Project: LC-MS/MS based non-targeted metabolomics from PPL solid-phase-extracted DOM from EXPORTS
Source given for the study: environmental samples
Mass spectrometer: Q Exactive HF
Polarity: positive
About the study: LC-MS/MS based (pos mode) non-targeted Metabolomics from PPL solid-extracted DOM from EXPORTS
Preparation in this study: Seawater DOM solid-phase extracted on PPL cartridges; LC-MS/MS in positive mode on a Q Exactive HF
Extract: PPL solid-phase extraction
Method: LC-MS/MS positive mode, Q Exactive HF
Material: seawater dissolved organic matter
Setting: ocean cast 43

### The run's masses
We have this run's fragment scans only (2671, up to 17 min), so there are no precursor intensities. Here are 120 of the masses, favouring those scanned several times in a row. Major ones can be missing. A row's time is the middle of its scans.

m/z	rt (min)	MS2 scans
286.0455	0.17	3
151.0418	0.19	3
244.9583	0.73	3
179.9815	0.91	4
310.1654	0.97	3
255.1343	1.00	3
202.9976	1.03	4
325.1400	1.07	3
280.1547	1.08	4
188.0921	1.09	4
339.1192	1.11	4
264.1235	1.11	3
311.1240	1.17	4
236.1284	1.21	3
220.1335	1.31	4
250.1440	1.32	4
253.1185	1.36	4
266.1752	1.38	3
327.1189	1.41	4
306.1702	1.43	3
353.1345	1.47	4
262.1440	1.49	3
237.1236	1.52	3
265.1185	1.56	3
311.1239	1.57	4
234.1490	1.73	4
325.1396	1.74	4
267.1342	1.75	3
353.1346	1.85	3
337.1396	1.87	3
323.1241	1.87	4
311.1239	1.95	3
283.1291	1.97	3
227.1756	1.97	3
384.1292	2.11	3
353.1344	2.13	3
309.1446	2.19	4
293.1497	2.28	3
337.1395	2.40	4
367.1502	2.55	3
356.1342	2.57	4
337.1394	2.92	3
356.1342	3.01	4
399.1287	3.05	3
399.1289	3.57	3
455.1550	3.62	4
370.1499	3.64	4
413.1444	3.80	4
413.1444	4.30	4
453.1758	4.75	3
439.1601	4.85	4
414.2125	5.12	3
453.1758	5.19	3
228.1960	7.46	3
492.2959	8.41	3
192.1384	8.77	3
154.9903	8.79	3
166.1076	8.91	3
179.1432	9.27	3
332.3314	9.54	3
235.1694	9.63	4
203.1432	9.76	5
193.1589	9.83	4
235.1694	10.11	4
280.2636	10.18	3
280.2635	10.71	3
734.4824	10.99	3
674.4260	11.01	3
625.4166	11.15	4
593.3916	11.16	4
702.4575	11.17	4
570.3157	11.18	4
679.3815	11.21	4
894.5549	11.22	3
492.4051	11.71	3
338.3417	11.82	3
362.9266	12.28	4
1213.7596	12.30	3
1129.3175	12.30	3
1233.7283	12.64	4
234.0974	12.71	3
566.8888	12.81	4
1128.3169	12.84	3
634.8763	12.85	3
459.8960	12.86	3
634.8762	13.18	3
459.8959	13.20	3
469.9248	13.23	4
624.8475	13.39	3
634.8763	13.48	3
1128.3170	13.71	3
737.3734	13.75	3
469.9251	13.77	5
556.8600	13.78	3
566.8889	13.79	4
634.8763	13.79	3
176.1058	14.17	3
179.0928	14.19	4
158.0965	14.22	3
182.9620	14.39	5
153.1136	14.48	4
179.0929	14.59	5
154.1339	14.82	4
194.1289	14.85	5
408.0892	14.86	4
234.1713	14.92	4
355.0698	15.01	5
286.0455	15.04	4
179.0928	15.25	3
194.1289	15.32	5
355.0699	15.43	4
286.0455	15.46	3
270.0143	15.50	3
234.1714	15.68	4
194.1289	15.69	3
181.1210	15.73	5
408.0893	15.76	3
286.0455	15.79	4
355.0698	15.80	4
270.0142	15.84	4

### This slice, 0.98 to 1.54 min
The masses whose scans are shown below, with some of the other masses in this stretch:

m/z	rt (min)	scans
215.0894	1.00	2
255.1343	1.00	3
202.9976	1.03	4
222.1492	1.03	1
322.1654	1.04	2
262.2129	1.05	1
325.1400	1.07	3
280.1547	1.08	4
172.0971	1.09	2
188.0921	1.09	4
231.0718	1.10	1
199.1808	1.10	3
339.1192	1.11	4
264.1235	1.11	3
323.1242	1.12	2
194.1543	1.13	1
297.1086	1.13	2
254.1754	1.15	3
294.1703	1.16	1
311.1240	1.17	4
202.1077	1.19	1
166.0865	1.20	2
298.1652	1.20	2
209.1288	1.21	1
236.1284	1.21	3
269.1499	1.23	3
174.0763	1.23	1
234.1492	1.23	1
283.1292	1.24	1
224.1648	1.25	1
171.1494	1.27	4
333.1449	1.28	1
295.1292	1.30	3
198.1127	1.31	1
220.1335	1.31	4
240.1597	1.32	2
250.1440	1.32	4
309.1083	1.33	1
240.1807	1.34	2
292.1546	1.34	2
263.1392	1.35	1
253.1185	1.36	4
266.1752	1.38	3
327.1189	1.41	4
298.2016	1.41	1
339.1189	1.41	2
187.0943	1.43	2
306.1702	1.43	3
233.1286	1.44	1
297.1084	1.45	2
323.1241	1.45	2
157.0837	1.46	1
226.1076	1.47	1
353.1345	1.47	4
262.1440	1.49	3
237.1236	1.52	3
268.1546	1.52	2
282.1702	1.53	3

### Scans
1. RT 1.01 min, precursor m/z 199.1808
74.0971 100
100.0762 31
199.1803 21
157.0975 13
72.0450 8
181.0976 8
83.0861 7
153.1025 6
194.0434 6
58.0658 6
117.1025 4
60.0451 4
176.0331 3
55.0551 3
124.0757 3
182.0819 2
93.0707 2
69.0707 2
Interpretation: Likely formula C11H22N2O ([M+H]+, ion C11H23N2O+). Class: Organic carbonic acids and derivatives.
Assigned peaks:
- m/z 58.0658 C3H8N+
- m/z 72.0450 C3H6NO+
- m/z 74.0971 C4H12N+
- m/z 83.0861 C6H11+
- m/z 100.0762 C5H10NO+ loss of C6H13N
- m/z 199.1803 C11H23N2O+ (precursor)
Ranked candidates for C11H22N2O [M+H]+:
- 3-cyclohexyl-1,1-diethylurea, CCN(CC)C(=O)NC1CCCCC1: 0.20
- something else: 0.80

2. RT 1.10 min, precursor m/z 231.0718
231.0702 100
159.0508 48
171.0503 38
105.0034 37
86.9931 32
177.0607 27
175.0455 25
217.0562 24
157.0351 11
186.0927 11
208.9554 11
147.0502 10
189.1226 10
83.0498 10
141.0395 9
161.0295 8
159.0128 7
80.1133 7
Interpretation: Mass differences fit C2H4O2 to 171.0503.

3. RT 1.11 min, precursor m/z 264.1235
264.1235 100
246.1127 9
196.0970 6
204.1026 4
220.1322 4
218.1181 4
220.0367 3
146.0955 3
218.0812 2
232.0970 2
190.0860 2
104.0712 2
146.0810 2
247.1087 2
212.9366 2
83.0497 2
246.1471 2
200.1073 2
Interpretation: The ion is C14H18NO4+.
Assigned peaks:
- m/z 83.0497 C5H7O+
- m/z 104.0712 C4H10NO2+
- m/z 146.0810 C6H12NO3+
- m/z 190.0860 C11H12NO2+ loss of C3H6O2
- m/z 196.0970 C10H14NO3+ loss of C4H4O
- m/z 200.1073 C13H14NO+ loss of CH2O2 + H2O
- m/z 204.1026 C12H14NO2+ loss of C2H4O2
- m/z 218.0812 C12H12NO3+ loss of C2H6O
- m/z 218.1181 C13H16NO2+ loss of CH2O2
- m/z 232.0970 C13H14NO3+ loss of CH4O
- m/z 246.1127 C14H16NO3+ loss of H2O
- m/z 264.1235 C14H18NO4+ (precursor)

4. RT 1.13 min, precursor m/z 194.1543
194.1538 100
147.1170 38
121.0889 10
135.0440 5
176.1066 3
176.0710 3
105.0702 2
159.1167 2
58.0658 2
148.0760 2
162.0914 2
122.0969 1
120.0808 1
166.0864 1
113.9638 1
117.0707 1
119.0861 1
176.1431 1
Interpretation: The ion is C12H20NO+.
Assigned peaks:
- m/z 58.0658 C3H8N+
- m/z 105.0702 C8H9+ loss of C4H11NO
- m/z 121.0889 C8H11N+•
- m/z 147.1170 C11H15+ loss of CH5NO
- m/z 159.1167 C12H15+ loss of H2O + NH3
- m/z 194.1538 C12H20NO+ (precursor)

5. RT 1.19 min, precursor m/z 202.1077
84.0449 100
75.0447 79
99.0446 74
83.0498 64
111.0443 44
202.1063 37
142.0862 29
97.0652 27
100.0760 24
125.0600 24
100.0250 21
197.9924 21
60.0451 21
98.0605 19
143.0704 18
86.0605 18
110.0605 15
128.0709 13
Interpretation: The ion is C9H16NO4+.
Assigned peaks:
- m/z 60.0451 C2H6NO+
- m/z 75.0447 C3H7O2+
- m/z 83.0498 C5H7O+
- m/z 84.0449 C4H6NO+
- m/z 86.0605 C4H8NO+
- m/z 97.0652 C6H9O+
- m/z 98.0605 C5H8NO+
- m/z 99.0446 C5H7O2+
- m/z 100.0760 C5H10NO+
- m/z 110.0605 C6H8NO+ loss of C3H8O3
- m/z 111.0443 C6H7O2+ loss of C3H9NO2
- m/z 125.0600 C7H9O2+ loss of C2H7NO2
- m/z 128.0709 C6H10NO2+ loss of C3H6O2
- m/z 142.0862 C7H12NO2+ loss of C2H4O2
- m/z 143.0704 C7H11O3+ loss of C2H5NO
- m/z 202.1063 C9H16NO4+ (precursor)

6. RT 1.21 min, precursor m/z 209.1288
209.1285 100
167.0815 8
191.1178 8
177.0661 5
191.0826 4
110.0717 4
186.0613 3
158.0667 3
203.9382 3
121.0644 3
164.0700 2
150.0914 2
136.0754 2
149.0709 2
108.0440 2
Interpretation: Tentative composition C11H17N2O2+.
Assigned peaks:
- m/z 108.0440 C6H6NO+
- m/z 121.0644 C8H9O+ loss of C3H8N2O
- m/z 136.0754 C8H10NO+ loss of C3H7NO
- m/z 149.0709 C8H9N2O+ loss of C3H8O
- m/z 150.0914 C9H12NO+ loss of C2H5NO
- m/z 167.0815 C8H11N2O2+ loss of C3H6
- m/z 191.1178 C11H15N2O+ loss of H2O
- m/z 209.1285 C11H17N2O2+ (precursor)

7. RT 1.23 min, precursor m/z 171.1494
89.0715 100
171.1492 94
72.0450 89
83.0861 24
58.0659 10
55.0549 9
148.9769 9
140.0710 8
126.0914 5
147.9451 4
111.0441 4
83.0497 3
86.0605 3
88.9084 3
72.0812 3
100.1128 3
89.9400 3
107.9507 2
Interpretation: Likely formula C9H18N2O ([M+H]+, ion C9H19N2O+).
Assigned peaks:
- m/z 55.0549 C4H7+
- m/z 58.0659 C3H8N+
- m/z 72.0450 C3H6NO+ loss of C6H13N
- m/z 83.0861 C6H11+ loss of C3H8N2O
- m/z 89.0715 C3H9N2O+ loss of C6H10
- m/z 126.0914 C7H12NO+ loss of C2H7N
- m/z 171.1492 C9H19N2O+ (precursor)
Ranked candidates for C9H18N2O [M+H]+:
- 3-Cyclohexyl-1,1-dimethylurea, CN(C)C(=O)NC1CCCCC1: 0.43
- something else: 0.57

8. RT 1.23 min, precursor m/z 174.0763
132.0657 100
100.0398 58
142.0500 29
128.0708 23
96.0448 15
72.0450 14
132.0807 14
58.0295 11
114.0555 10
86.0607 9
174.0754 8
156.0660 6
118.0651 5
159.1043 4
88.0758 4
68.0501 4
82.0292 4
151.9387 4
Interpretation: The ion is C7H12NO4+.
Assigned peaks:
- m/z 58.0295 C2H4NO+
- m/z 68.0501 C4H6N+
- m/z 72.0450 C3H6NO+
- m/z 82.0292 C4H4NO+ loss of C3H8O3
- m/z 86.0607 C4H8NO+ loss of C3H4O3
- m/z 88.0758 C4H10NO+ loss of C3H2O3
- m/z 96.0448 C5H6NO+ loss of C2H6O3
- m/z 100.0398 C4H6NO2+ loss of C3H6O2
- m/z 114.0555 C5H8NO2+ loss of C2H4O2
- m/z 128.0708 C6H10NO2+ loss of CH2O2
- m/z 132.0657 C5H10NO3+ loss of C2H2O
- m/z 142.0500 C6H8NO3+ loss of CH4O
- m/z 156.0660 C7H10NO3+ loss of H2O
- m/z 174.0754 C7H12NO4+ (precursor)

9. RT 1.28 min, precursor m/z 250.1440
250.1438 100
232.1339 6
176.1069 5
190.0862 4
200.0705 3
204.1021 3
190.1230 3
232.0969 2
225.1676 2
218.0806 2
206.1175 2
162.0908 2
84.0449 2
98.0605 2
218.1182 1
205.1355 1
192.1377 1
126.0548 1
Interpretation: The ion is C14H20NO3+.
Assigned peaks:
- m/z 84.0449 C4H6NO+
- m/z 98.0605 C5H8NO+
- m/z 126.0548 C6H8NO2+
- m/z 176.1069 C11H14NO+ loss of C3H6O2
- m/z 190.0862 C11H12NO2+ loss of C3H8O
- m/z 190.1230 C12H16NO+ loss of C2H4O2
- m/z 204.1021 C12H14NO2+ loss of C2H6O
- m/z 206.1175 C12H16NO2+ loss of C2H4O
- m/z 218.1182 C13H16NO2+ loss of CH4O
- m/z 232.1339 C14H18NO2+ loss of H2O
- m/z 250.1438 C14H20NO3+ (precursor)

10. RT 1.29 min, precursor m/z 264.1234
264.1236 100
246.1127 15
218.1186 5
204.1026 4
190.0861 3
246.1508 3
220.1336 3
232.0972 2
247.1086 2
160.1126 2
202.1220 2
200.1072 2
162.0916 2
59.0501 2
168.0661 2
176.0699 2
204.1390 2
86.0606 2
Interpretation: The ion is C14H18NO4+.
Assigned peaks:
- m/z 59.0501 C3H7O+
- m/z 86.0606 C4H8NO+
- m/z 160.1126 C11H14N+
- m/z 162.0916 C10H12NO+
- m/z 168.0661 C8H10NO3+ loss of C6H8O
- m/z 190.0861 C11H12NO2+ loss of C3H6O2
- m/z 200.1072 C13H14NO+ loss of CH2O2 + H2O
- m/z 204.1026 C12H14NO2+ loss of C2H4O2
- m/z 218.1186 C13H16NO2+ loss of CH2O2
- m/z 220.1336 C13H18NO2+ loss of CO2
- m/z 232.0972 C13H14NO3+ loss of CH4O
- m/z 246.1127 C14H16NO3+ loss of H2O
- m/z 264.1236 C14H18NO4+ (precursor)

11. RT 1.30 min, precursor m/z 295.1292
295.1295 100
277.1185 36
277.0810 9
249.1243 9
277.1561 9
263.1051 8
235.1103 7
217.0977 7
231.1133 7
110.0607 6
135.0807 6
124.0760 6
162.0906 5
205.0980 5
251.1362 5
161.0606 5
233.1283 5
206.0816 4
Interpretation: The ion is C14H19N2O5+.
Assigned peaks:
- m/z 110.0607 C6H8NO+
- m/z 124.0760 C7H10NO+
- m/z 135.0807 C9H11O+
- m/z 161.0606 C10H9O2+
- m/z 205.0980 C11H13N2O2+ loss of C3H6O3
- m/z 206.0816 C11H12NO3+ loss of C3H7NO2
- m/z 217.0977 C12H13N2O2+ loss of C2H6O3
- m/z 231.1133 C13H15N2O2+ loss of CH2O2 + H2O
- m/z 233.1283 C13H17N2O2+ loss of CH2O3
- m/z 249.1243 C13H17N2O3+ loss of CH2O2
- m/z 277.1185 C14H17N2O4+ loss of H2O
- m/z 295.1295 C14H19N2O5+ (precursor)

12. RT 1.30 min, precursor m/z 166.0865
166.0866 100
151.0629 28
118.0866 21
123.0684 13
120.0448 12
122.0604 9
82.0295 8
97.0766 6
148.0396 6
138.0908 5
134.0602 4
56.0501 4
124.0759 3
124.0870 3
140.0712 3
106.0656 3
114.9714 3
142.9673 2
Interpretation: The ion is C9H12NO2+.
Assigned peaks:
- m/z 56.0501 C3H6N+
- m/z 82.0295 C4H4NO+ loss of C5H8O
- m/z 106.0656 C7H8N+ loss of C2H4O2
- m/z 120.0448 C7H6NO+ loss of C2H6O
- m/z 122.0604 C7H8NO+ loss of C2H4O
- m/z 123.0684 C7H9NO+•
- m/z 124.0759 C7H10NO+ loss of C2H2O
- m/z 134.0602 C8H8NO+ loss of CH4O
- m/z 138.0908 C8H12NO+ loss of CO
- m/z 140.0712 C7H10NO2+ loss of C2H2
- m/z 151.0629 C8H9NO2+•
- m/z 166.0866 C9H12NO2+ (precursor)

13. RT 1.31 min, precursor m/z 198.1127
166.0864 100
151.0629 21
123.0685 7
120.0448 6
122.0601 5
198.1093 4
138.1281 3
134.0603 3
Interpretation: Likely formula C10H15NO3 ([M+H]+, ion C10H16NO3+).
Assigned peaks:
- m/z 120.0448 C7H6NO+
- m/z 122.0601 C7H8NO+ loss of C3H8O2
- m/z 151.0629 C8H9NO2+•
- m/z 166.0864 C9H12NO2+ loss of CH4O

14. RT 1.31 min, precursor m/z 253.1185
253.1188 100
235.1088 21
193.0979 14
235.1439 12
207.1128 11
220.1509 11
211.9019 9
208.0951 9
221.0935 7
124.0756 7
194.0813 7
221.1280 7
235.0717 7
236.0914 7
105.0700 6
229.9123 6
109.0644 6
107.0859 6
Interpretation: The ion is C12H17N2O4+.
Assigned peaks:
- m/z 105.0700 C8H9+
- m/z 107.0859 C8H11+
- m/z 109.0644 C7H9O+
- m/z 124.0756 C7H10NO+
- m/z 193.0979 C10H13N2O2+ loss of C2H4O2
- m/z 194.0813 C10H12NO3+ loss of C2H5NO
- m/z 207.1128 C11H15N2O2+ loss of CH2O2
- m/z 221.0935 C11H13N2O3+ loss of CH4O
- m/z 235.1088 C12H15N2O3+ loss of H2O
- m/z 253.1188 C12H17N2O4+ (precursor)
Ranked candidates for C12H16N2O4 [M+H]+:
- CN1C(=O)NC(=O)C(C)(C2=CC(O)CCC2)C1=O: 0.19
- 3-ethyl-2,5-pyrazinedipropanoic acid, CCc1nc(CCC(=O)O)cnc1CCC(=O)O: 0.06
- something else: 0.75

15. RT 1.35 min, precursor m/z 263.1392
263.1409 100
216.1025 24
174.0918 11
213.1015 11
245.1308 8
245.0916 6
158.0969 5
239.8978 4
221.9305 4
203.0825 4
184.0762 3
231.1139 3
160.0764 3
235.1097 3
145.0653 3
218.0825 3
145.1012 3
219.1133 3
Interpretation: Likely formula C14H18N2O3 ([M+H]+, ion C14H19N2O3+).
Assigned peaks:
- m/z 145.0653 C10H9O+
- m/z 145.1012 C11H13+
- m/z 158.0969 C11H12N+
- m/z 160.0764 C10H10NO+
- m/z 174.0918 C11H12NO+ loss of C3H7NO2
- m/z 184.0762 C12H10NO+
- m/z 203.0825 C11H11N2O2+ loss of C3H8O
- m/z 216.1025 C13H14NO2+ loss of CH5NO
- m/z 218.0825 C12H12NO3+ loss of C2H7N
- m/z 219.1133 C12H15N2O2+ loss of C2H4O
- m/z 231.1139 C13H15N2O2+ loss of CH4O
- m/z 263.1409 C14H19N2O3+ (precursor)

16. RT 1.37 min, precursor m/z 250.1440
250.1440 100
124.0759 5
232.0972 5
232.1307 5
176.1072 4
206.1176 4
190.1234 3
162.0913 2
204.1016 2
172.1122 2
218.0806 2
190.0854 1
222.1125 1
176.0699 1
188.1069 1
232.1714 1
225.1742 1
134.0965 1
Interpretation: The ion is C14H20NO3+.
Assigned peaks:
- m/z 124.0759 C7H10NO+
- m/z 134.0965 C9H12N+
- m/z 162.0913 C10H12NO+ loss of C4H8O2
- m/z 172.1122 C12H14N+ loss of C2H6O3
- m/z 176.1072 C11H14NO+ loss of C3H6O2
- m/z 188.1069 C12H14NO+ loss of C2H6O2
- m/z 190.1234 C12H16NO+ loss of C2H4O2
- m/z 204.1016 C12H14NO2+ loss of C2H6O
- m/z 206.1176 C12H16NO2+ loss of C2H4O
- m/z 222.1125 C12H16NO3+ loss of C2H4
- m/z 250.1440 C14H20NO3+ (precursor)

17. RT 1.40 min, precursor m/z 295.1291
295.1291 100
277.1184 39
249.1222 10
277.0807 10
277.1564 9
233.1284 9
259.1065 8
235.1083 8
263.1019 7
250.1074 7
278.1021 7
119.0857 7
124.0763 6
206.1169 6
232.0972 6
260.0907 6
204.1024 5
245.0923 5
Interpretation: The ion is C14H19N2O5+.
Assigned peaks:
- m/z 119.0857 C9H11+
- m/z 124.0763 C7H10NO+
- m/z 204.1024 C12H14NO2+ loss of C2H5NO3
- m/z 232.0972 C13H14NO3+ loss of CH5NO2
- m/z 233.1284 C13H17N2O2+ loss of CH2O3
- m/z 235.1083 C12H15N2O3+ loss of C2H4O2
- m/z 245.0923 C13H13N2O3+
- m/z 250.1074 C13H16NO4+ loss of CH3NO
- m/z 277.1184 C14H17N2O4+ loss of H2O
- m/z 295.1291 C14H19N2O5+ (precursor)

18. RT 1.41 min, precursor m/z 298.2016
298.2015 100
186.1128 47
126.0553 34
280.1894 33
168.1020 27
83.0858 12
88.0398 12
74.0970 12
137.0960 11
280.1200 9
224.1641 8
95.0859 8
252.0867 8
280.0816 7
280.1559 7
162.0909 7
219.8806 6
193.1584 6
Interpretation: The ion is C16H28NO4+.
Assigned peaks:
- m/z 74.0970 C4H12N+
- m/z 83.0858 C6H11+
- m/z 88.0398 C3H6NO2+
- m/z 95.0859 C7H11+
- m/z 126.0553 C6H8NO2+
- m/z 137.0960 C9H13O+
- m/z 162.0909 C10H12NO+
- m/z 168.1020 C9H14NO2+
- m/z 186.1128 C9H16NO3+
- m/z 193.1584 C13H21O+
- m/z 298.2015 C16H28NO4+ (precursor)

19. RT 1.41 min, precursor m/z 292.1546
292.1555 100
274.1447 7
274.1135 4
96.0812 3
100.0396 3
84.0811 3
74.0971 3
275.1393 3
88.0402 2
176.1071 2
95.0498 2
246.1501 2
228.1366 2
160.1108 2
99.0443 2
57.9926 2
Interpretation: The ion is C16H22NO4+.
Assigned peaks:
- m/z 57.9926 CNO2+
- m/z 74.0971 C4H12N+
- m/z 84.0811 C5H10N+
- m/z 88.0402 C3H6NO2+
- m/z 95.0498 C6H7O+
- m/z 96.0812 C6H10N+
- m/z 99.0443 C5H7O2+
- m/z 100.0396 C4H6NO2+
- m/z 176.1071 C11H14NO+
- m/z 246.1501 C15H20NO2+ loss of CH2O2
- m/z 274.1447 C16H20NO3+ loss of H2O
- m/z 292.1555 C16H22NO4+ (precursor)
Ranked candidates for C16H21NO4 [M+H]+:
- O=C1CC2CC3C(=O)C4(O)N5CCCC13C4(C2)C(O)CC5: 0.10
- something else: 0.90

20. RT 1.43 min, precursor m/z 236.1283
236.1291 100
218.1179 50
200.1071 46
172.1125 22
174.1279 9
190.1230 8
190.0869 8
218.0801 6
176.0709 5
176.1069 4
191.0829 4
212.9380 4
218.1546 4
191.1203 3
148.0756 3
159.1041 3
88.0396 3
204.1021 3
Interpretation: Likely formula C13H17NO3 ([M+H]+, ion C13H18NO3+).
Assigned peaks:
- m/z 88.0396 C3H6NO2+
- m/z 148.0756 C9H10NO+ loss of C4H8O2
- m/z 172.1125 C12H14N+ loss of CH2O2 + H2O
- m/z 174.1279 C12H16N+ loss of CH2O3
- m/z 176.0709 C10H10NO2+ loss of C3H8O
- m/z 176.1069 C11H14NO+ loss of C2H4O2
- m/z 190.0869 C11H12NO2+ loss of C2H6O
- m/z 190.1230 C12H16NO+ loss of CH2O2
- m/z 200.1071 C13H14NO+ loss of 2 H2O
- m/z 204.1021 C12H14NO2+ loss of CH4O
- m/z 218.1179 C13H16NO2+ loss of H2O
- m/z 236.1291 C13H18NO3+ (precursor)
Ranked candidates for C13H17NO3 [M+H]+:
- Virosine B, O=C1C=C2CC3C(O)CC2(O1)C1CCCCN31: 0.08
- O=C1C=C2CC(O)C3CC2(O1)C1CCCCN31: 0.04
- something else: 0.88

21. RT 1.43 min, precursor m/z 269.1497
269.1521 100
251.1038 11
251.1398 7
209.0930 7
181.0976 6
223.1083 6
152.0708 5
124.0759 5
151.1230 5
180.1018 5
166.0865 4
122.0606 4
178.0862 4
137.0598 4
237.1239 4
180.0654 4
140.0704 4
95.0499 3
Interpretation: Tentative composition C13H21N2O4+.
Assigned peaks:
- m/z 95.0499 C6H7O+
- m/z 122.0606 C7H8NO+
- m/z 124.0759 C7H10NO+
- m/z 137.0598 C8H9O2+
- m/z 140.0704 C7H10NO2+
- m/z 151.1230 C9H15N2+
- m/z 152.0708 C8H10NO2+
- m/z 166.0865 C9H12NO2+
- m/z 178.0862 C10H12NO2+ loss of C3H9NO2
- m/z 180.0654 C9H10NO3+ loss of C4H11NO
- m/z 180.1018 C10H14NO2+ loss of C3H7NO2
- m/z 181.0976 C9H13N2O2+ loss of C4H8O2
- m/z 209.0930 C10H13N2O3+ loss of C3H8O
- m/z 223.1083 C11H15N2O3+ loss of C2H6O
- m/z 237.1239 C12H17N2O3+ loss of CH4O
- m/z 251.1398 C13H19N2O3+ loss of H2O
- m/z 269.1521 C13H21N2O4+ (precursor)

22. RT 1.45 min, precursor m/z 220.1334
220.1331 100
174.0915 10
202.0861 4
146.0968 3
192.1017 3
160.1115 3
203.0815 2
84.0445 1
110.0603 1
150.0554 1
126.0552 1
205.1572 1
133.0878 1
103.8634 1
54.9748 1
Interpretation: The ion is C13H18NO2+.
Assigned peaks:
- m/z 84.0445 C4H6NO+
- m/z 110.0603 C6H8NO+
- m/z 126.0552 C6H8NO2+ loss of C7H10
- m/z 146.0968 C10H12N+ loss of C3H6O2
- m/z 150.0554 C8H8NO2+ loss of C5H10
- m/z 174.0915 C11H12NO+ loss of C2H6O
- m/z 192.1017 C11H14NO2+ loss of C2H4
- m/z 220.1331 C13H18NO2+ (precursor)

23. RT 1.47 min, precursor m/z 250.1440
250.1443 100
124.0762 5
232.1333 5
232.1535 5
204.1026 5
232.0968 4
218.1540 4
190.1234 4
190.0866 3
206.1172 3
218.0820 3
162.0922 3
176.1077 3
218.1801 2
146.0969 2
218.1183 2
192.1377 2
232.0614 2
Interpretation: The ion is C14H20NO3+.
Assigned peaks:
- m/z 124.0762 C7H10NO+
- m/z 146.0969 C10H12N+
- m/z 162.0922 C10H12NO+ loss of C4H8O2
- m/z 176.1077 C11H14NO+ loss of C3H6O2
- m/z 190.0866 C11H12NO2+ loss of C3H8O
- m/z 190.1234 C12H16NO+ loss of C2H4O2
- m/z 204.1026 C12H14NO2+ loss of C2H6O
- m/z 218.1183 C13H16NO2+ loss of CH4O
- m/z 232.1333 C14H18NO2+ loss of H2O
- m/z 250.1443 C14H20NO3+ (precursor)

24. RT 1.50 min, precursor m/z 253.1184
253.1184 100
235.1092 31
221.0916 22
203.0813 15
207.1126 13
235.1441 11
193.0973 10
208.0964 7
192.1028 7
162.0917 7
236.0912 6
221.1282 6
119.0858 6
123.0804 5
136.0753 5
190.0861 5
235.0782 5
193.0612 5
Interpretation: Likely formula C12H16N2O4 ([M+H]+, ion C12H17N2O4+).
Assigned peaks:
- m/z 119.0858 C9H11+
- m/z 123.0804 C8H11O+
- m/z 136.0753 C8H10NO+
- m/z 162.0917 C10H12NO+ loss of C2H5NO3
- m/z 190.0861 C11H12NO2+ loss of CH5NO2
- m/z 192.1028 C11H14NO2+ loss of CH3NO2
- m/z 193.0612 C9H9N2O3+ loss of C3H8O
- m/z 193.0973 C10H13N2O2+ loss of C2H4O2
- m/z 203.0813 C11H11N2O2+
- m/z 207.1126 C11H15N2O2+ loss of CH2O2
- m/z 235.1092 C12H15N2O3+ loss of H2O
- m/z 253.1184 C12H17N2O4+ (precursor)

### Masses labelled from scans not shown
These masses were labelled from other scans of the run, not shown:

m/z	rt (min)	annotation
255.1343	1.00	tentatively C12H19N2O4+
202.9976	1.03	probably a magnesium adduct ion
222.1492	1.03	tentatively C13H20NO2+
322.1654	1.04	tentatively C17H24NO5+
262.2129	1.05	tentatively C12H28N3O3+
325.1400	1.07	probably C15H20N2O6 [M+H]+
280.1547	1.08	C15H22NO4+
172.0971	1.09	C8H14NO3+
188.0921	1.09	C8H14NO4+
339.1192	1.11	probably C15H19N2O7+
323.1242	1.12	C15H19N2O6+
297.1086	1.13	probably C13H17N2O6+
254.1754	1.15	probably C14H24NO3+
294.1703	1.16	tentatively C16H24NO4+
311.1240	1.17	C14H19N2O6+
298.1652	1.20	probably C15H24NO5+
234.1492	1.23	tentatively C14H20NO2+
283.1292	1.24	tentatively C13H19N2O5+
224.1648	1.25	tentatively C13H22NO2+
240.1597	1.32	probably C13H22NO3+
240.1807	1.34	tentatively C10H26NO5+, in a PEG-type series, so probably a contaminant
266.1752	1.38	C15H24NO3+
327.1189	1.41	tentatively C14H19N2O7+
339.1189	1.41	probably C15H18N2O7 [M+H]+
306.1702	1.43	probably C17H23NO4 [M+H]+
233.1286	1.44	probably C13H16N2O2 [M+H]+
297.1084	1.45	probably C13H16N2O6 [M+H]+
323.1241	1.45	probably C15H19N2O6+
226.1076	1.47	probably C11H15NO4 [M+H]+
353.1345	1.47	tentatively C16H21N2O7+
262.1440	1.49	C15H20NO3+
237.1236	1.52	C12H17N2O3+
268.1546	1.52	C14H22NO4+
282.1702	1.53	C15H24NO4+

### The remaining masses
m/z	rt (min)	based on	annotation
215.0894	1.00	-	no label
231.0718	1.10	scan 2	no label
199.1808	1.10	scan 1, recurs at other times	probably C11H22N2O [M+H]+ (perhaps background, or a peak's tail)
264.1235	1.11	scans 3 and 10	C14H18NO4+
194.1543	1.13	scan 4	C12H20NO+
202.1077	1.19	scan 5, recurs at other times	C9H16NO4+ (perhaps background, or a peak's tail)
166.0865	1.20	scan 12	C9H12NO2+
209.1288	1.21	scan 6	tentatively C11H17N2O2+
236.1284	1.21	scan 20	probably C13H17NO3 [M+H]+
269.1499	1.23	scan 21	tentatively C13H21N2O4+
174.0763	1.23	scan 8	C7H12NO4+
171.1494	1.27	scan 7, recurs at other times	probably C9H18N2O [M+H]+ (perhaps background, or a peak's tail)
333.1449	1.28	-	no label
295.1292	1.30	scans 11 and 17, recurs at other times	C14H19N2O5+ (perhaps background, or a peak's tail)
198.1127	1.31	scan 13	probably C10H15NO3 [M+H]+
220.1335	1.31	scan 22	C13H18NO2+
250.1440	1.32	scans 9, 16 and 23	C14H20NO3+
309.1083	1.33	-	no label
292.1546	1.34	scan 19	C16H22NO4+
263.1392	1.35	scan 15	probably C14H18N2O3 [M+H]+
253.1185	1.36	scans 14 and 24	probably C12H16N2O4 [M+H]+
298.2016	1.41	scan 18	C16H28NO4+
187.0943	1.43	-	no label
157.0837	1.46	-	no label